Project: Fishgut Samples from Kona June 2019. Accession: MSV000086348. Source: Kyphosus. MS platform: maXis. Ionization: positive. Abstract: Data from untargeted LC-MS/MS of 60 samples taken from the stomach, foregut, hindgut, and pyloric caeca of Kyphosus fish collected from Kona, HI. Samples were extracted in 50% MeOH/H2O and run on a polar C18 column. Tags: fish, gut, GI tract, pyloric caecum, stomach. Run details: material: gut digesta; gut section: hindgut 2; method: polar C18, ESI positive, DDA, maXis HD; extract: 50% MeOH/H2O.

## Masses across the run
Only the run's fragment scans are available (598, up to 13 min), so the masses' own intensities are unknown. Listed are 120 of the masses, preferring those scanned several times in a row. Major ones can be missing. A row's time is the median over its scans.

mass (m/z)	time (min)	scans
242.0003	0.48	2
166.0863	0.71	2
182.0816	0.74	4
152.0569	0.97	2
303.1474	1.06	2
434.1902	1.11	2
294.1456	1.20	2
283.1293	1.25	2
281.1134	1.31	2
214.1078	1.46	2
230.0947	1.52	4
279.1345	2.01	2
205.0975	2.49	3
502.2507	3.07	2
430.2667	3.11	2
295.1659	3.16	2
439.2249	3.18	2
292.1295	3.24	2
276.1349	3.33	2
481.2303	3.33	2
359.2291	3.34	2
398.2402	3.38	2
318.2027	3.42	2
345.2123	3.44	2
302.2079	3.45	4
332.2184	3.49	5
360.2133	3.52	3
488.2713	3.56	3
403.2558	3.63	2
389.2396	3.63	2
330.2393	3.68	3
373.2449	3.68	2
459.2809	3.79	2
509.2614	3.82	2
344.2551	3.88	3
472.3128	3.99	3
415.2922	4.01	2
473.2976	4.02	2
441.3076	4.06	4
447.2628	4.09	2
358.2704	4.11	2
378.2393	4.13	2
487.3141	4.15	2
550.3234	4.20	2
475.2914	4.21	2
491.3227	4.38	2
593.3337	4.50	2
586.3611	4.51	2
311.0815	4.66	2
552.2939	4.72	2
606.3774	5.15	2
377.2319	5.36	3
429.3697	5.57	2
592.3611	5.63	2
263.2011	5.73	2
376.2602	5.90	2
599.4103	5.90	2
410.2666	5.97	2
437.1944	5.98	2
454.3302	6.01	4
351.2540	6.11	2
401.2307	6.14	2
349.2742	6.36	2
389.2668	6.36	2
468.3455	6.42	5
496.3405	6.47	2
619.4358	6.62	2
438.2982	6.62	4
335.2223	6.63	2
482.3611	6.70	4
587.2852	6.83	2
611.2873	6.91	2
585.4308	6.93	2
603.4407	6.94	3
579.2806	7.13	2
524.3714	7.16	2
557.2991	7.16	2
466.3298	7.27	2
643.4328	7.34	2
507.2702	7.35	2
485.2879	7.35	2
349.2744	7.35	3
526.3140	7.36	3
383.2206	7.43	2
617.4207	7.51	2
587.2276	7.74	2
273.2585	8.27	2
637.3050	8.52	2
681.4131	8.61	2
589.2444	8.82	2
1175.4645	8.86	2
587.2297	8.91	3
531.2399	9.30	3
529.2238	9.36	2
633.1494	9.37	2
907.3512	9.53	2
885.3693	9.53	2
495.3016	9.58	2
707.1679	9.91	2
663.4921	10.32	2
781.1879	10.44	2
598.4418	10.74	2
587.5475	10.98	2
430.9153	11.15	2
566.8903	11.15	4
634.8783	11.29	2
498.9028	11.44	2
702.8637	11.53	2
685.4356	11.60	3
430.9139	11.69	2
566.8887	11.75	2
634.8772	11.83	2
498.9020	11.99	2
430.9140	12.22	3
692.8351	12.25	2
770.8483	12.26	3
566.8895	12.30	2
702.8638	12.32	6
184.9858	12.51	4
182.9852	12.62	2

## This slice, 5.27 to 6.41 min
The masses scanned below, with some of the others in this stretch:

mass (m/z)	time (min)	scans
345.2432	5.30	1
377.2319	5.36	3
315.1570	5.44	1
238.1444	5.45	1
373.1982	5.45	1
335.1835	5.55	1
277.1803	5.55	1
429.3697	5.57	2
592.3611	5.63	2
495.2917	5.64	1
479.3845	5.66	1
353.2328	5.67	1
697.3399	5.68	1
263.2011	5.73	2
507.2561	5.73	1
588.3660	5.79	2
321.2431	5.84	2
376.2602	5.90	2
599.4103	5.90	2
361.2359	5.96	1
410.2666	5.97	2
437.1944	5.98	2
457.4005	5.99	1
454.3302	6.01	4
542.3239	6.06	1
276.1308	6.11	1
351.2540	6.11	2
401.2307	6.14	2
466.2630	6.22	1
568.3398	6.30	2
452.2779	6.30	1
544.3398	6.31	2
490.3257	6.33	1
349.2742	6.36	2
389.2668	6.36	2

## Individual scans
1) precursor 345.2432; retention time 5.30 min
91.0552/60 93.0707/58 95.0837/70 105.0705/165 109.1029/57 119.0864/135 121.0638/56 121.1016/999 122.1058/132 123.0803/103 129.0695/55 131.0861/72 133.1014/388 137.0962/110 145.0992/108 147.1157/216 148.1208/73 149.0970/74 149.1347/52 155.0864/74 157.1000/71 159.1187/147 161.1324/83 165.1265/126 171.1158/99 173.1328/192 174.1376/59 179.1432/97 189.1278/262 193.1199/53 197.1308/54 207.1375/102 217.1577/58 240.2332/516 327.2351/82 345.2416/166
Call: The ion is C22H33O3+. (p = 0.99).
Peak formulas, by exact mass:
- m/z 91.0552 C7H7+
- m/z 93.0707 C7H9+
- m/z 105.0705 C8H9+
- m/z 119.0864 C9H11+
- m/z 121.1016 C9H13+
- m/z 123.0803 C8H11O+
- m/z 129.0695 C10H9+
- m/z 131.0861 C10H11+
- m/z 133.1014 C10H13+
- m/z 137.0962 C9H13O+
- m/z 149.0970 C10H13O+ loss of C12H20O2
- m/z 155.0864 C12H11+ loss of C10H22O3
- m/z 161.1324 C12H17+ loss of C10H16O3
- m/z 173.1328 C13H17+ loss of C9H16O3
- m/z 179.1432 C12H19O+ loss of C10H14O2
- m/z 189.1278 C13H17O+ loss of C9H16O2
- m/z 207.1375 C13H19O2+ loss of C9H14O
- m/z 345.2416 precursor

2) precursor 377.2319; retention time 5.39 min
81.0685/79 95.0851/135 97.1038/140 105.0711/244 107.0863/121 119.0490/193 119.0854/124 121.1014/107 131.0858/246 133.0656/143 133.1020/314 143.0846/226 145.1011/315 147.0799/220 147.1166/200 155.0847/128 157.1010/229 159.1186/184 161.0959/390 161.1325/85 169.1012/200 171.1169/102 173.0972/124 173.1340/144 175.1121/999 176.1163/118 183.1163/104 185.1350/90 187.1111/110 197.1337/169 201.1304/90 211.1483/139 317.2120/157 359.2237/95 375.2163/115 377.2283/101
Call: C22H33O5+; most likely C22H32O5 as [M+H]+. No structure assigned. (p = 0.83).
Peak formulas, by exact mass:
- m/z 95.0851 C7H11+
- m/z 107.0863 C8H11+
- m/z 119.0490 C8H7O+
- m/z 119.0854 C9H11+
- m/z 121.1014 C9H13+
- m/z 131.0858 C10H11+
- m/z 133.0656 C9H9O+
- m/z 133.1020 C10H13+
- m/z 145.1011 C11H13+
- m/z 147.0799 C10H11O+
- m/z 147.1166 C11H15+
- m/z 157.1010 C12H13+
- m/z 161.0959 C11H13O+
- m/z 161.1325 C12H17+
- m/z 169.1012 C13H13+
- m/z 171.1169 C13H15+
- m/z 173.0972 C12H13O+
- m/z 175.1121 C12H15O+
- m/z 183.1163 C14H15+ loss of C8H18O5
- m/z 197.1337 C15H17+ loss of C7H16O5
- m/z 211.1483 C16H19+ loss of C6H14O5
- m/z 317.2120 C20H29O3+ loss of C2H4O2
- m/z 359.2237 C22H31O4+ loss of H2O

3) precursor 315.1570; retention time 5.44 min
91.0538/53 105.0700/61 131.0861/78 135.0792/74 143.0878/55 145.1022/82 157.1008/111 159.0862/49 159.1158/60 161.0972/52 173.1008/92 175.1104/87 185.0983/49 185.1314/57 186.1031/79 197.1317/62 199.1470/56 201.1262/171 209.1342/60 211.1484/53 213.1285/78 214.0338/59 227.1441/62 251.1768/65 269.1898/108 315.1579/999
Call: The ion is C17H24NaO4+. (p = 0.94).
Peak formulas, by exact mass:
- m/z 91.0538 C7H7+
- m/z 105.0700 C8H9+
- m/z 131.0861 C10H11+ loss of C7H13NaO4
- m/z 135.0792 C7H12NaO+ loss of C10H12O3
- m/z 145.1022 C11H13+ loss of C6H11NaO4
- m/z 157.1008 C12H13+ loss of C5H11NaO4
- m/z 161.0972 C11H13O+ loss of C6H11NaO3
- m/z 175.1104 C10H16NaO+ loss of C7H8O3
- m/z 201.1262 C12H18NaO+ loss of C5H6O3
- m/z 211.1484 C16H19+
- m/z 213.1285 C15H17O+
- m/z 227.1441 C16H19O+
- m/z 315.1579 precursor

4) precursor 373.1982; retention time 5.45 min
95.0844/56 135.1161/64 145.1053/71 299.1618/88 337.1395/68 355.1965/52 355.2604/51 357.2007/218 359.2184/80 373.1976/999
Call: The ion is C20H30NaO5+. A better scan would help confirm this.

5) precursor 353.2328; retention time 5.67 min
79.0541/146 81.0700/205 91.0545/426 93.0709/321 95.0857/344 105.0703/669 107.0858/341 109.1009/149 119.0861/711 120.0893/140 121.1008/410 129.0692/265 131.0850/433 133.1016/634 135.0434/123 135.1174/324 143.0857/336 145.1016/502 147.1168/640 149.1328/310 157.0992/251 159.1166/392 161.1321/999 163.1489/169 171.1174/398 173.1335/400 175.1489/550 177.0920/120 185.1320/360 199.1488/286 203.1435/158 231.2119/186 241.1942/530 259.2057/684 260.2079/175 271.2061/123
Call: C20H33O5+; most likely C20H32O5 as [M+H]+. No structure assigned. (p = 0.81).
Peak formulas, by exact mass:
- m/z 79.0541 C6H7+
- m/z 81.0700 C6H9+
- m/z 91.0545 C7H7+
- m/z 93.0709 C7H9+
- m/z 95.0857 C7H11+
- m/z 105.0703 C8H9+
- m/z 107.0858 C8H11+
- m/z 109.1009 C8H13+
- m/z 119.0861 C9H11+
- m/z 121.1008 C9H13+
- m/z 131.0850 C10H11+
- m/z 133.1016 C10H13+
- m/z 135.0434 C8H7O2+
- m/z 135.1174 C10H15+
- m/z 143.0857 C11H11+
- m/z 145.1016 C11H13+
- m/z 147.1168 C11H15+
- m/z 149.1328 C11H17+
- m/z 159.1166 C12H15+ loss of C8H18O5
- m/z 161.1321 C12H17+ loss of C8H16O5
- m/z 163.1489 C12H19+ loss of C8H14O5
- m/z 171.1174 C13H15+
- m/z 173.1335 C13H17+ loss of C7H16O5
- m/z 175.1489 C13H19+ loss of C7H14O5
- m/z 177.0920 C11H13O2+ loss of C9H20O3
- m/z 185.1320 C14H17+
- m/z 203.1435 C14H19O+ loss of C6H14O4
- m/z 231.2119 C17H27+ loss of C3H6O5
- m/z 259.2057 C18H27O+ loss of C2H6O4
- m/z 271.2061 C19H27O+

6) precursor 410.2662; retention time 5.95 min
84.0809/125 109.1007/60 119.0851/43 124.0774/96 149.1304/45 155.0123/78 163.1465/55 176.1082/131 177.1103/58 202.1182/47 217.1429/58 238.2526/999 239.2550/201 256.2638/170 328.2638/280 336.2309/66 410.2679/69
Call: Tentatively the lipid LPE O-14:1 (C19H40NO6P, [M+H]+). (p = 0.69).
Peak formulas, by exact mass:
- m/z 84.0809 C5H10N+
- m/z 109.1007 C8H13+
- m/z 119.0851 C9H11+
- m/z 176.1082 C11H14NO+
- m/z 238.2526 C16H32N+ loss of C3H9O6P
- m/z 256.2638 C16H34NO+ loss of C3H7O5P
- m/z 336.2309 C16H35NO4P+ loss of C3H6O2
- m/z 410.2679 precursor

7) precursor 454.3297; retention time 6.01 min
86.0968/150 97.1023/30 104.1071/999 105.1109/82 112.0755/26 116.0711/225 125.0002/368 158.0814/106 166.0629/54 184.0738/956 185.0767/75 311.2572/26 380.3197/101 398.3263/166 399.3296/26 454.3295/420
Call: Likely the lipid LPC O-14:0 (C22H48NO6P, [M+H]+). (p = 0.78).
Peak formulas, by exact mass:
- m/z 86.0968 C5H12N+
- m/z 104.1071 C5H14NO+
- m/z 116.0711 C5H10NO2+
- m/z 125.0002 C2H6O4P+
- m/z 158.0814 C7H12NO3+
- m/z 166.0629 C5H13NO3P+
- m/z 184.0738 C5H15NO4P+
- m/z 454.3295 precursor

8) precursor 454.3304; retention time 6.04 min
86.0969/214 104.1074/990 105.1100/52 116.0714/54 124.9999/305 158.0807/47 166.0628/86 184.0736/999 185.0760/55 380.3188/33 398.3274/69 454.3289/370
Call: Likely the lipid LPC O-14:0 (C22H48NO6P, [M+H]+). (p = 0.79).
Peak formulas, by exact mass:
- m/z 86.0969 C5H12N+
- m/z 104.1074 C5H14NO+
- m/z 116.0714 C5H10NO2+
- m/z 124.9999 C2H6O4P+
- m/z 158.0807 C7H12NO3+
- m/z 166.0628 C5H13NO3P+
- m/z 184.0736 C5H15NO4P+
- m/z 454.3289 precursor

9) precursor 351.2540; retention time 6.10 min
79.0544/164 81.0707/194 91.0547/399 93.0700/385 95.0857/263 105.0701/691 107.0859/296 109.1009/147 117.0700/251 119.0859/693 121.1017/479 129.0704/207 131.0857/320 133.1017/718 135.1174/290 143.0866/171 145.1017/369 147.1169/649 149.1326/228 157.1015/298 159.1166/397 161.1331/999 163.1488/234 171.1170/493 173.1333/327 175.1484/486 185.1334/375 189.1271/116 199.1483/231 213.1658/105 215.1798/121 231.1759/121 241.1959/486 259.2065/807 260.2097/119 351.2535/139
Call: C21H35O4+; most likely C21H34O4 as [M+H]+. No structure assigned. (p = 0.92).
Peak formulas, by exact mass:
- m/z 79.0544 C6H7+
- m/z 81.0707 C6H9+
- m/z 91.0547 C7H7+
- m/z 93.0700 C7H9+
- m/z 95.0857 C7H11+
- m/z 105.0701 C8H9+
- m/z 107.0859 C8H11+
- m/z 109.1009 C8H13+
- m/z 117.0700 C9H9+
- m/z 119.0859 C9H11+
- m/z 121.1017 C9H13+
- m/z 129.0704 C10H9+
- m/z 131.0857 C10H11+
- m/z 133.1017 C10H13+
- m/z 135.1174 C10H15+
- m/z 143.0866 C11H11+
- m/z 145.1017 C11H13+
- m/z 147.1169 C11H15+
- m/z 149.1326 C11H17+
- m/z 157.1015 C12H13+
- m/z 159.1166 C12H15+ loss of C9H20O4
- m/z 161.1331 C12H17+ loss of C9H18O4
- m/z 163.1488 C12H19+ loss of C9H16O4
- m/z 171.1170 C13H15+
- m/z 173.1333 C13H17+ loss of C8H18O4
- m/z 175.1484 C13H19+ loss of C8H16O4
- m/z 185.1334 C14H17+
- m/z 189.1271 C13H17O+ loss of C8H18O3
- m/z 215.1798 C16H23+ loss of C5H12O4
- m/z 231.1759 C16H23O+ loss of C5H12O3
- m/z 241.1959 C18H25+
- m/z 259.2065 C18H27O+ loss of C3H8O3
- m/z 351.2535 precursor

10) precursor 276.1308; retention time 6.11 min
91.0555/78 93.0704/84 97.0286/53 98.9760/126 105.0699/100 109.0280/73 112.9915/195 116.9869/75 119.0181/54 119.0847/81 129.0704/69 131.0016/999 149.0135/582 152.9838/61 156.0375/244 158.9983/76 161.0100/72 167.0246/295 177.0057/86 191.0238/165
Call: Likely calcium adduct ion: CaC11H26NO2S+. (p = 0.51)

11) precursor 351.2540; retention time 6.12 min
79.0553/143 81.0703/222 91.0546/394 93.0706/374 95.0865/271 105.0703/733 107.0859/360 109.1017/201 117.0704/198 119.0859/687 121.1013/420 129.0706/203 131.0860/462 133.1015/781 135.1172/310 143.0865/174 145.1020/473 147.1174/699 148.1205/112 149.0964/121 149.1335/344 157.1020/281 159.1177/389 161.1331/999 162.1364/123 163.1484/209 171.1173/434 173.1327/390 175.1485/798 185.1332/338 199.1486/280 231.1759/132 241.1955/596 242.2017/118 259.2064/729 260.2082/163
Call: C21H35O4+; most likely C21H34O4 as [M+H]+. No structure assigned. (p = 0.92).
Peak formulas, by exact mass:
- m/z 79.0553 C6H7+
- m/z 81.0703 C6H9+
- m/z 91.0546 C7H7+
- m/z 93.0706 C7H9+
- m/z 95.0865 C7H11+
- m/z 105.0703 C8H9+
- m/z 107.0859 C8H11+
- m/z 109.1017 C8H13+
- m/z 117.0704 C9H9+
- m/z 119.0859 C9H11+
- m/z 121.1013 C9H13+
- m/z 129.0706 C10H9+
- m/z 131.0860 C10H11+
- m/z 133.1015 C10H13+
- m/z 135.1172 C10H15+
- m/z 143.0865 C11H11+
- m/z 145.1020 C11H13+
- m/z 147.1174 C11H15+
- m/z 149.0964 C10H13O+
- m/z 149.1335 C11H17+
- m/z 157.1020 C12H13+
- m/z 159.1177 C12H15+ loss of C9H20O4
- m/z 161.1331 C12H17+ loss of C9H18O4
- m/z 163.1484 C12H19+ loss of C9H16O4
- m/z 171.1173 C13H15+
- m/z 173.1327 C13H17+ loss of C8H18O4
- m/z 175.1485 C13H19+ loss of C8H16O4
- m/z 185.1332 C14H17+
- m/z 231.1759 C16H23O+ loss of C5H12O3
- m/z 241.1955 C18H25+
- m/z 259.2064 C18H27O+ loss of C3H8O3

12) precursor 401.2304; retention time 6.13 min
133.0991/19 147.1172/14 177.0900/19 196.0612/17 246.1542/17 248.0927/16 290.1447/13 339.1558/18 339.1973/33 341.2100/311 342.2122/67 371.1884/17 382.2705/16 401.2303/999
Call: C22H34NaO5+; most likely C22H34O5 as [M+Na]+. No structure assigned. A better scan would help confirm this. (p = 0.80).
Peak formulas, by exact mass:
- m/z 147.1172 C11H15+
- m/z 341.2100 C20H30NaO3+ loss of C2H4O2
- m/z 401.2303 precursor
Candidates for C22H34O5 [M+Na]+, with the chance of each:
- vitexilactone, CC(=O)OC1CC(C)C(O)(CCC2=CC(=O)OC2)C2(C)CCCC(C)(C)C12, p=0.39
- CC(=O)OC1CC(C)C(O)(CCC2C=COC2=O)C2(C)CCCC(C)(C)C12, p=0.07
- CC(=O)OC1CC(C)C(O)(CCC2=COC(=O)C2)C2(C)CCCC(C)(C)C12, p=0.07
- CC(=O)OC1CC(C)C(O)(CCC2=CCOC2=O)C2(C)CCCC(C)(C)C12, p=0.07
- not listed, p=0.40

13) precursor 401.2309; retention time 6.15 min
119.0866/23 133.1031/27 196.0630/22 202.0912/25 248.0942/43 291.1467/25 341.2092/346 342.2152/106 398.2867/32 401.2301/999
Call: C22H34NaO5+; most likely C22H34O5 as [M+Na]+. No structure assigned. A better scan would help confirm this. (p = 0.80).
Peak formulas, by exact mass:
- m/z 119.0866 C9H11+
- m/z 341.2092 C20H30NaO3+ loss of C2H4O2
- m/z 401.2301 precursor
Candidates for C22H34O5 [M+Na]+, with the chance of each:
- vitexilactone, CC(=O)OC1CC(C)C(O)(CCC2=CC(=O)OC2)C2(C)CCCC(C)(C)C12, p=0.39
- CC(=O)OC1CC(C)C(O)(CCC2C=COC2=O)C2(C)CCCC(C)(C)C12, p=0.07
- CC(=O)OC1CC(C)C(O)(CCC2=COC(=O)C2)C2(C)CCCC(C)(C)C12, p=0.07
- CC(=O)OC1CC(C)C(O)(CCC2=CCOC2=O)C2(C)CCCC(C)(C)C12, p=0.07
- not listed, p=0.40

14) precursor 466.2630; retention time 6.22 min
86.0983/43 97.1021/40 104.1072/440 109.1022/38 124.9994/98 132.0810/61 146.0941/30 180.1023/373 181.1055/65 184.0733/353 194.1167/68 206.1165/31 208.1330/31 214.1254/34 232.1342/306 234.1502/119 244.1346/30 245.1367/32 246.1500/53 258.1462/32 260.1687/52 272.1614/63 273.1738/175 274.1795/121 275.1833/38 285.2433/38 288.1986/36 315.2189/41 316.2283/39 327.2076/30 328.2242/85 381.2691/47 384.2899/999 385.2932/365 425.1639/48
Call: Formula candidates: C25H40NO5S+ 0.56. Under C25H40NO5S+: assigned ions: 384.2899 C25H38NO2+, 315.2189 C17H31O5+, 274.1795 C17H24NO2+, 260.1687 C13H26NO2S+, 246.1500 C15H20NO2+, 234.1502 C14H20NO2+, 232.1342 C14H18NO2+, 180.1023 C10H14NO2+, 132.0810 C9H10N+, 104.1072 C5H14NO+, 97.1021 C7H13+. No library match.

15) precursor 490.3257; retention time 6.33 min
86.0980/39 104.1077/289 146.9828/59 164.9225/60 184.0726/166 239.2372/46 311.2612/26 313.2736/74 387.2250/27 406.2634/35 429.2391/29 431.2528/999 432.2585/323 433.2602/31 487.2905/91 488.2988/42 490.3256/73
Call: Tentatively the lipid LPC O-15:0 (C23H50NO6P, [M+Na]+). (p = 0.68).
Peak formulas, by exact mass:
- m/z 104.1077 C5H14NO+
- m/z 146.9828 C2H5NaO4P+
- m/z 239.2372 C16H31O+
- m/z 313.2736 C19H37O3+
- m/z 431.2528 C20H41NaO6P+ loss of C3H9N
- m/z 490.3256 precursor

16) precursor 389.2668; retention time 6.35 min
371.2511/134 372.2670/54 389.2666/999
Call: Ion formula probably C22H38NaO4+. A better scan would help confirm this.

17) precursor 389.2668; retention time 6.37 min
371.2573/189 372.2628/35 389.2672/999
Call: Ion formula probably C22H38NaO4+. (p = 0.69).
Peak formulas, by exact mass:
- m/z 371.2573 C22H36NaO3+ loss of H2O
- m/z 389.2672 precursor

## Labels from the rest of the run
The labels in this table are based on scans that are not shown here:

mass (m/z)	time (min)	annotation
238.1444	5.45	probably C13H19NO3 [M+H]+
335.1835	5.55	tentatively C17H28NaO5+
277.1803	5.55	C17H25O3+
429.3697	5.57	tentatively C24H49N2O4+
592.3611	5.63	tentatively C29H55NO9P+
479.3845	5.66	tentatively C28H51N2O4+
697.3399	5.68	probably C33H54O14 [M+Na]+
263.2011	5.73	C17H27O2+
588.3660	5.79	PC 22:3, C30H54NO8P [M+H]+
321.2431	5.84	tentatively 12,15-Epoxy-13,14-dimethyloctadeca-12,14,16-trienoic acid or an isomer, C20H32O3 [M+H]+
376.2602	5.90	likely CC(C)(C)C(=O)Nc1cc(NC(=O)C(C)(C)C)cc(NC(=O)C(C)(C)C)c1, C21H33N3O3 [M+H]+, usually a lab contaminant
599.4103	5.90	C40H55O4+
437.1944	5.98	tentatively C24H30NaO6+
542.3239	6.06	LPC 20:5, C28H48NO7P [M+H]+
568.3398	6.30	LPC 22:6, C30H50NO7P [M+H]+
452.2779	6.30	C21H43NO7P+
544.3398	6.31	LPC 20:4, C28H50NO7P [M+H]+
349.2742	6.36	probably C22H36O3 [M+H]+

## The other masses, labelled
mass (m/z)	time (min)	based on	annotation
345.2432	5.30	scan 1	C22H33O3+
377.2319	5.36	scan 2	probably C22H32O5 [M+H]+
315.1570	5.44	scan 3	C17H24NaO4+
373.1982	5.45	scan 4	probably C20H30NaO5+
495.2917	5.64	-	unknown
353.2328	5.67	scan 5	probably C20H32O5 [M+H]+
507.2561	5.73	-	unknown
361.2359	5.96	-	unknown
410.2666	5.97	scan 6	tentatively LPE O-14:1, C19H40NO6P [M+H]+
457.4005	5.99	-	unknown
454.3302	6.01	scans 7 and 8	likely LPC O-14:0, C22H48NO6P [M+H]+
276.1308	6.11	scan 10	probably a calcium adduct ion
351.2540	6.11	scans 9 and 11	probably C21H34O4 [M+H]+
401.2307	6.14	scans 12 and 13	probably C22H34O5 [M+Na]+
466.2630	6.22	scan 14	unknown
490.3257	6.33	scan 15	tentatively LPC O-15:0, C23H50NO6P [M+Na]+
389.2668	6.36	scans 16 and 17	tentatively C22H38NaO4+